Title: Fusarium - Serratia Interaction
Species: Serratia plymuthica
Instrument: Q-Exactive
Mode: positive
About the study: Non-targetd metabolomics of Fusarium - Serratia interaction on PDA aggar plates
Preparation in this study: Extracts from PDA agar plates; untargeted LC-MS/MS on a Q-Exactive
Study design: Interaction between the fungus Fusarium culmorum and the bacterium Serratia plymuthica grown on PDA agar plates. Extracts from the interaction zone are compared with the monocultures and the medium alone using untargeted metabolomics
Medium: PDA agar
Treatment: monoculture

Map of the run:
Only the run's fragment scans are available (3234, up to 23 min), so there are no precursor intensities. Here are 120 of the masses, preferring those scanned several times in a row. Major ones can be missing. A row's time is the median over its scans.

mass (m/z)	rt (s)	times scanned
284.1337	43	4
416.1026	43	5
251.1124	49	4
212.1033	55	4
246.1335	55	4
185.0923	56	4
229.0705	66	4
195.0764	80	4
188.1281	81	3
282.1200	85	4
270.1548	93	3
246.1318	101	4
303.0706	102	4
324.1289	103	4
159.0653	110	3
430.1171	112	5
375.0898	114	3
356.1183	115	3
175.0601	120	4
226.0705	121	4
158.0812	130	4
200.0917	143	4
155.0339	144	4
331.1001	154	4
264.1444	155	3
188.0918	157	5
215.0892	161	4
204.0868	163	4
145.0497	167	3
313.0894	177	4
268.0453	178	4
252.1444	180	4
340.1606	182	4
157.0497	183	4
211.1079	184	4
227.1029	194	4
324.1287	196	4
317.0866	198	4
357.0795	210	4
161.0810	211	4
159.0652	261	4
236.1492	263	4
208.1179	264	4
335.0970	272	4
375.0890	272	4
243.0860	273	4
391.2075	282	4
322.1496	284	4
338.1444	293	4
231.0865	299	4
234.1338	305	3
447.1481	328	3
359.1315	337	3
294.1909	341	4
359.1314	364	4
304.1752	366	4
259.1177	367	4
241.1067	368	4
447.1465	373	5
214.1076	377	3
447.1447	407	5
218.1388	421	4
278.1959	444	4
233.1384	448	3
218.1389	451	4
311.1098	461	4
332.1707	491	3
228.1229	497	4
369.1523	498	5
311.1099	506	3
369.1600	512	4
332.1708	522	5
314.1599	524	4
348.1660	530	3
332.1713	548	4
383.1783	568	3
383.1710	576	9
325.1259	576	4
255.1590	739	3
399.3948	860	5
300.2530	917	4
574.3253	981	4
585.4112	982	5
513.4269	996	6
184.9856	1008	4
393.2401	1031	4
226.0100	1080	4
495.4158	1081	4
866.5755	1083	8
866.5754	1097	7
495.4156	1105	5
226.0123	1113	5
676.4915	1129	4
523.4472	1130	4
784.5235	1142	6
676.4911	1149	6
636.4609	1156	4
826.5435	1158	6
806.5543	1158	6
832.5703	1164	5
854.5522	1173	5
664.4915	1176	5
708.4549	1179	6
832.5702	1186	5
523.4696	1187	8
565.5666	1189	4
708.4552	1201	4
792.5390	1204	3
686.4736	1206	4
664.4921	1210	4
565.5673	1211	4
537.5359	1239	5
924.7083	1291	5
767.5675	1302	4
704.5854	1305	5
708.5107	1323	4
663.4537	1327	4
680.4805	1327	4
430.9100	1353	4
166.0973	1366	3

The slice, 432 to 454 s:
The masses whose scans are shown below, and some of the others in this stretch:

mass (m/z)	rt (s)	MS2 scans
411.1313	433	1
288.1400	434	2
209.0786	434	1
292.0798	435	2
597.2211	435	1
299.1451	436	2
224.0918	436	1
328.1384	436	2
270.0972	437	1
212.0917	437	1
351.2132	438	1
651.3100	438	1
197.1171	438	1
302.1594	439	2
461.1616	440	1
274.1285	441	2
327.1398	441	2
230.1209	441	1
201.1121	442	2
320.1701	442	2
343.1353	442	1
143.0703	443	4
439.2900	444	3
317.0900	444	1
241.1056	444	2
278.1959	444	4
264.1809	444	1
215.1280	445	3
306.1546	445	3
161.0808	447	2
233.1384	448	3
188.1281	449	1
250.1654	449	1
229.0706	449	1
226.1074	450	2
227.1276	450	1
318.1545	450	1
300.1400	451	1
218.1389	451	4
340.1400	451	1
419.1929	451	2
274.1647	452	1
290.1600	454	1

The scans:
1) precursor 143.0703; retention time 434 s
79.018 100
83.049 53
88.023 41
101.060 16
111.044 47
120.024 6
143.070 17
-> The ion is C7H11O3+. Confidence 1.00.
Peak formulas, by exact mass:
  79.018: C5H3O+
  83.049: C5H7O+
  101.060: C5H9O2+
  111.044: C6H7O2+
  143.070: precursor
Chance of each structure for C7H10O3 [M+H]+:
  4,4-dimethoxycyclopent-2-en-1-one, COC1(OC)C=CC(=O)C1 13%
  3,4-dimethoxycyclopent-2-en-1-one, COC1=CC(=O)CC1OC 11%
  3,5-dimethoxycyclopent-2-en-1-one, COC1=CC(=O)C(OC)C1 3%
  not listed 73%

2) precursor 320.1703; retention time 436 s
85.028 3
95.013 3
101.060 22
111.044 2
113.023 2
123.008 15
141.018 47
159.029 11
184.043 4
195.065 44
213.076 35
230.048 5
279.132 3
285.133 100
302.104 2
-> Tentative composition C14H26NO7+. Confidence 0.51.
Peak formulas, by exact mass:
  101.060: C5H9O2+
  141.018: C6H5O4+
  159.029: C6H7O5+
  285.133: C14H21O6+

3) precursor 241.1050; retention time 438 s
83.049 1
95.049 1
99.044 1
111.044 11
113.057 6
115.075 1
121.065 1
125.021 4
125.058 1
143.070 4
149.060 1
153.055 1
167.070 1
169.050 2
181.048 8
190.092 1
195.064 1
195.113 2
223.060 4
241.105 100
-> Small ions: 143.070 C7H11O3+, 115.075 C6H11O2+.

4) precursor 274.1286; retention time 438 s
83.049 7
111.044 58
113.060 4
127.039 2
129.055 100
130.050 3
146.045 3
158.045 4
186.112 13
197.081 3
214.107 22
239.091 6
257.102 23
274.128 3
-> The ion is C12H20NO6+. Confidence 1.00.
Peak formulas, by exact mass:
  83.049: C5H7O+
  111.044: C6H7O2+
  129.055: C6H9O3+
  158.045: C6H8NO4+
  186.112: C9H16NO3+
  214.107: C10H16NO4+
  239.091: C12H15O5+
  257.102: C12H17O6+
  274.128: precursor

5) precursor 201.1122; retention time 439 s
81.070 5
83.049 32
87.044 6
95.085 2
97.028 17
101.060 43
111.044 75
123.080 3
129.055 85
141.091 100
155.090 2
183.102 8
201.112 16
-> The ion is C10H17O4+. Confidence 0.99.
Peak formulas, by exact mass:
  81.070: C6H9+
  83.049: C5H7O+
  87.044: C4H7O2+
  97.028: C5H5O2+
  101.060: C5H9O2+
  111.044: C6H7O2+
  129.055: C6H9O3+
  141.091: C8H13O2+
  183.102: C10H15O3+
  201.112: precursor

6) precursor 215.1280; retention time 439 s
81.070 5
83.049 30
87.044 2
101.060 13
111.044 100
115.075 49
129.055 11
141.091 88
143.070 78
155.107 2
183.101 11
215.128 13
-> The ion is C11H19O4+. Confidence 1.00.
Peak formulas, by exact mass:
  81.070: C6H9+
  83.049: C5H7O+
  101.060: C5H9O2+
  111.044: C6H7O2+
  115.075: C6H11O2+
  129.055: C6H9O3+
  141.091: C8H13O2+
  143.070: C7H11O3+
  183.101: C10H15O3+
  215.128: precursor

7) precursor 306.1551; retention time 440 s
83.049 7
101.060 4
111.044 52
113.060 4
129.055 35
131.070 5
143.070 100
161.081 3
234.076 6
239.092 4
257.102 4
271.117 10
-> Likely formula C13H20O7 ([M+NH4]+, ion C13H24NO7+). Confidence 0.99.
Peak formulas, by exact mass:
  83.049: C5H7O+
  111.044: C6H7O2+
  129.055: C6H9O3+
  131.070: C6H11O3+
  143.070: C7H11O3+
  257.102: C12H17O6+
  271.117: C13H19O6+

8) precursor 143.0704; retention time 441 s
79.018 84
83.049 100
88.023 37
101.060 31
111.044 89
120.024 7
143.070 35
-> The ion is C7H11O3+. Confidence 1.00.
Peak formulas, by exact mass:
  79.018: C5H3O+
  83.049: C5H7O+
  101.060: C5H9O2+
  111.044: C6H7O2+
  143.070: precursor
Chance of each structure for C7H10O3 [M+H]+:
  4,4-dimethoxycyclopent-2-en-1-one, COC1(OC)C=CC(=O)C1 13%
  3,4-dimethoxycyclopent-2-en-1-one, COC1=CC(=O)CC1OC 11%
  3,5-dimethoxycyclopent-2-en-1-one, COC1=CC(=O)C(OC)C1 3%
  not listed 73%

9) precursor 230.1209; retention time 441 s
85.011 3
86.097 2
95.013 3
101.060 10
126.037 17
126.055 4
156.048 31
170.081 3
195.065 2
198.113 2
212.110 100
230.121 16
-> The ion is C11H20NO2S+. Confidence 0.99.
Peak formulas, by exact mass:
  101.060: C5H9O2+
  126.037: C6H8NS+
  156.048: C7H10NOS+
  212.110: C11H18NOS+
  230.121: precursor

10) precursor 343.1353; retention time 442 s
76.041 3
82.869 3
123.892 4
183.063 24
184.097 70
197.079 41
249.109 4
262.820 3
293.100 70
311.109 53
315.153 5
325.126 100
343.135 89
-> Likely formula C14H24O8 ([M+Na]+, ion C14H24NaO8+). This scan alone may not settle the call. Confidence 0.82.
Peak formulas, by exact mass:
  183.063: C7H12NaO4+
  197.079: C8H14NaO4+
  311.109: C13H20NaO7+
  325.126: C14H22NaO7+
  343.135: precursor

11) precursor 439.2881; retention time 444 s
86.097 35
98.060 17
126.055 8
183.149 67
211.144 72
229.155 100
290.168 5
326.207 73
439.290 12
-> Small ions: 98.060 C5H8NO+, 86.097 C5H12N+.

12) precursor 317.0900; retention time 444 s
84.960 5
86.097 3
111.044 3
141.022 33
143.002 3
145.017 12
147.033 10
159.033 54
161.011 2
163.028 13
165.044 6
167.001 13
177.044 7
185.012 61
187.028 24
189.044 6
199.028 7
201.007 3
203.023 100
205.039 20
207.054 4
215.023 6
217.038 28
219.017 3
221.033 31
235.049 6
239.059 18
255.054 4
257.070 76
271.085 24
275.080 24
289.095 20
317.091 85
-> Likely metal adduct ion. Confidence 0.77.

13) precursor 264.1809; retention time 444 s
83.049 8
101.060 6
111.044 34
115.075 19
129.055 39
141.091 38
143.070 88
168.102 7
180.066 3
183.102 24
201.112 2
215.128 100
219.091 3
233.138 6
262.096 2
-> Likely formula C12H22O5 ([M+NH4]+, ion C12H26NO5+). Confidence 0.99.
Peak formulas, by exact mass:
  83.049: C5H7O+
  101.060: C5H9O2+
  111.044: C6H7O2+
  115.075: C6H11O2+
  129.055: C6H9O3+
  141.091: C8H13O2+
  143.070: C7H11O3+
  168.102: C9H14NO2+
  183.102: C10H15O3+
  215.128: C11H19O4+
  233.138: C11H21O5+

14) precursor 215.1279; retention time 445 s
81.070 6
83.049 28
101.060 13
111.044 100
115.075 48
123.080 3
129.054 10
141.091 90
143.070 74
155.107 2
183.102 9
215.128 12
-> The ion is C11H19O4+. Confidence 1.00.
Peak formulas, by exact mass:
  81.070: C6H9+
  83.049: C5H7O+
  101.060: C5H9O2+
  111.044: C6H7O2+
  115.075: C6H11O2+
  129.054: C6H9O3+
  141.091: C8H13O2+
  143.070: C7H11O3+
  183.102: C10H15O3+
  215.128: precursor

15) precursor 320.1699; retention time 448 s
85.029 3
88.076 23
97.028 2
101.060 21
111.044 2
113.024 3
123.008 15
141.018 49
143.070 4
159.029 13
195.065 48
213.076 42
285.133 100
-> Tentative composition C14H26NO7+. Confidence 0.51.
Peak formulas, by exact mass:
  101.060: C5H9O2+
  141.018: C6H5O4+
  143.070: C7H11O3+
  159.029: C6H7O5+
  285.133: C14H21O6+

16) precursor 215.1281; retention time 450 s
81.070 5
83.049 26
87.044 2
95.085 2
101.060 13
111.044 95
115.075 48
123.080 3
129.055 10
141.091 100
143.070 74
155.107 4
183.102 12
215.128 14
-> The ion is C11H19O4+. Confidence 1.00.
Peak formulas, by exact mass:
  81.070: C6H9+
  83.049: C5H7O+
  101.060: C5H9O2+
  111.044: C6H7O2+
  115.075: C6H11O2+
  129.055: C6H9O3+
  141.091: C8H13O2+
  143.070: C7H11O3+
  183.102: C10H15O3+
  215.128: precursor

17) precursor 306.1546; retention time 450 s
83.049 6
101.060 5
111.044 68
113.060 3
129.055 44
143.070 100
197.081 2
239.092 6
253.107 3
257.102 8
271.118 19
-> The ion is C13H24NO7+. Confidence 1.00.
Peak formulas, by exact mass:
  83.049: C5H7O+
  101.060: C5H9O2+
  111.044: C6H7O2+
  129.055: C6H9O3+
  143.070: C7H11O3+
  239.092: C12H15O5+
  257.102: C12H17O6+
  271.118: C13H19O6+

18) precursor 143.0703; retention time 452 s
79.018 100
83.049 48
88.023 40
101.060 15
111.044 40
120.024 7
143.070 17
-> The ion is C7H11O3+. Confidence 1.00.
Peak formulas, by exact mass:
  79.018: C5H3O+
  83.049: C5H7O+
  101.060: C5H9O2+
  111.044: C6H7O2+
  143.070: precursor
Chance of each structure for C7H10O3 [M+H]+:
  4,4-dimethoxycyclopent-2-en-1-one, COC1(OC)C=CC(=O)C1 13%
  3,4-dimethoxycyclopent-2-en-1-one, COC1=CC(=O)CC1OC 11%
  3,5-dimethoxycyclopent-2-en-1-one, COC1=CC(=O)C(OC)C1 3%
  not listed 73%

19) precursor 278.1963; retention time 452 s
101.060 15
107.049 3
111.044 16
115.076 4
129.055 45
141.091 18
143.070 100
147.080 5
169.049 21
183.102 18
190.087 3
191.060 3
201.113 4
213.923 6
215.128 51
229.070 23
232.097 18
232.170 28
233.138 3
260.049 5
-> Likely formula C13H24O5 ([M+NH4]+, ion C13H28NO5+). Confidence 0.84.
Peak formulas, by exact mass:
  101.060: C5H9O2+
  111.044: C6H7O2+
  115.076: C6H11O2+
  129.055: C6H9O3+
  141.091: C8H13O2+
  143.070: C7H11O3+
  147.080: C10H11O+
  183.102: C10H15O3+
  215.128: C11H19O4+
Chance of each structure for C13H24O5 [M+NH4]+:
  6-(7-hydroxyheptoxy)-6-oxohexanoic acid, O=C(O)CCCCC(=O)OCCCCCCCO 6%
  O=C(O)CCCCCC(=O)OCCCCCCO (in silico) 5%
  6-O-(6-hydroxyhexyl) 1-O-methyl hexanedioate, COC(=O)CCCCC(=O)OCCCCCCO 4%
  not listed 85%

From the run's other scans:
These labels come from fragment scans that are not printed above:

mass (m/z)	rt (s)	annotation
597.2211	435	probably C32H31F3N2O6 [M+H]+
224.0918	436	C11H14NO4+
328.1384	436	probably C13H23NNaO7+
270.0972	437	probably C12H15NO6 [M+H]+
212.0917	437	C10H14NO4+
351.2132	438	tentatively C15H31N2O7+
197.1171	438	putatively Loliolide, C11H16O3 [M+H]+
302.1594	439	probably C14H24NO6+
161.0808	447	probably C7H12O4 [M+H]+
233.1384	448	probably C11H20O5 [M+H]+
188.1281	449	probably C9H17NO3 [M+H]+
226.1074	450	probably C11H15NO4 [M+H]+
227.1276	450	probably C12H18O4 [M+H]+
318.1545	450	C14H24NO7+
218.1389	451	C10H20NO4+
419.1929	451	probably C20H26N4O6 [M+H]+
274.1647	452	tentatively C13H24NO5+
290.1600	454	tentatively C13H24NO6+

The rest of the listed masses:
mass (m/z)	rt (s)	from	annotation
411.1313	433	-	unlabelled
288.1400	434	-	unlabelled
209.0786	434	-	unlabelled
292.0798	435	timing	probably [M+Na]+ of the molecule that gives 270.0972 (C12H15NO6)
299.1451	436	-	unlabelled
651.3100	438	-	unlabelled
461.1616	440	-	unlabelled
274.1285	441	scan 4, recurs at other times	C12H20NO6+ (perhaps background, or a peak's tail)
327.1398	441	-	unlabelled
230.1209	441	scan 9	C11H20NO2S+
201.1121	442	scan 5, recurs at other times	C10H17O4+ (perhaps background, or a peak's tail)
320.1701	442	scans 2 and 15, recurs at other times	tentatively C14H26NO7+ (perhaps background, or a peak's tail)
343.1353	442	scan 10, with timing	probably [2M+Na]+ of the molecule that gives 161.0808 (C7H12O4)
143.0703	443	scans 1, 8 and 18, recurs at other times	C7H11O3+ (perhaps background, or a peak's tail)
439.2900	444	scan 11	unlabelled
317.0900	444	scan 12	probably a metal adduct ion
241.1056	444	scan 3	unlabelled
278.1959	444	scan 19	probably C13H24O5 [M+NH4]+
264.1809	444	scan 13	probably C12H22O5 [M+NH4]+
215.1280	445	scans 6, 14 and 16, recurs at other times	C11H19O4+ (perhaps background, or a peak's tail)
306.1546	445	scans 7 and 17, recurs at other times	probably C13H20O7 [M+NH4]+ (perhaps background, or a peak's tail)
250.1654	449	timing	probably [M+NH4]+ of the molecule that gives 233.1384 (C11H20O5)
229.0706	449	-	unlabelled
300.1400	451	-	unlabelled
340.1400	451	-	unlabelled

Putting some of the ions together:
- At 437 s, 2 masses probably come from one molecule, C12H15NO6: 270.0972 [M+H]+ and 292.0798 [M+Na]+.
- At 447 s, 2 masses probably come from one molecule, C7H12O4: 161.0808 [M+H]+ and 343.1353 [2M+Na]+.
- At 448 s, 2 masses probably come from one molecule, C11H20O5: 233.1384 [M+H]+ and 250.1654 [M+NH4]+.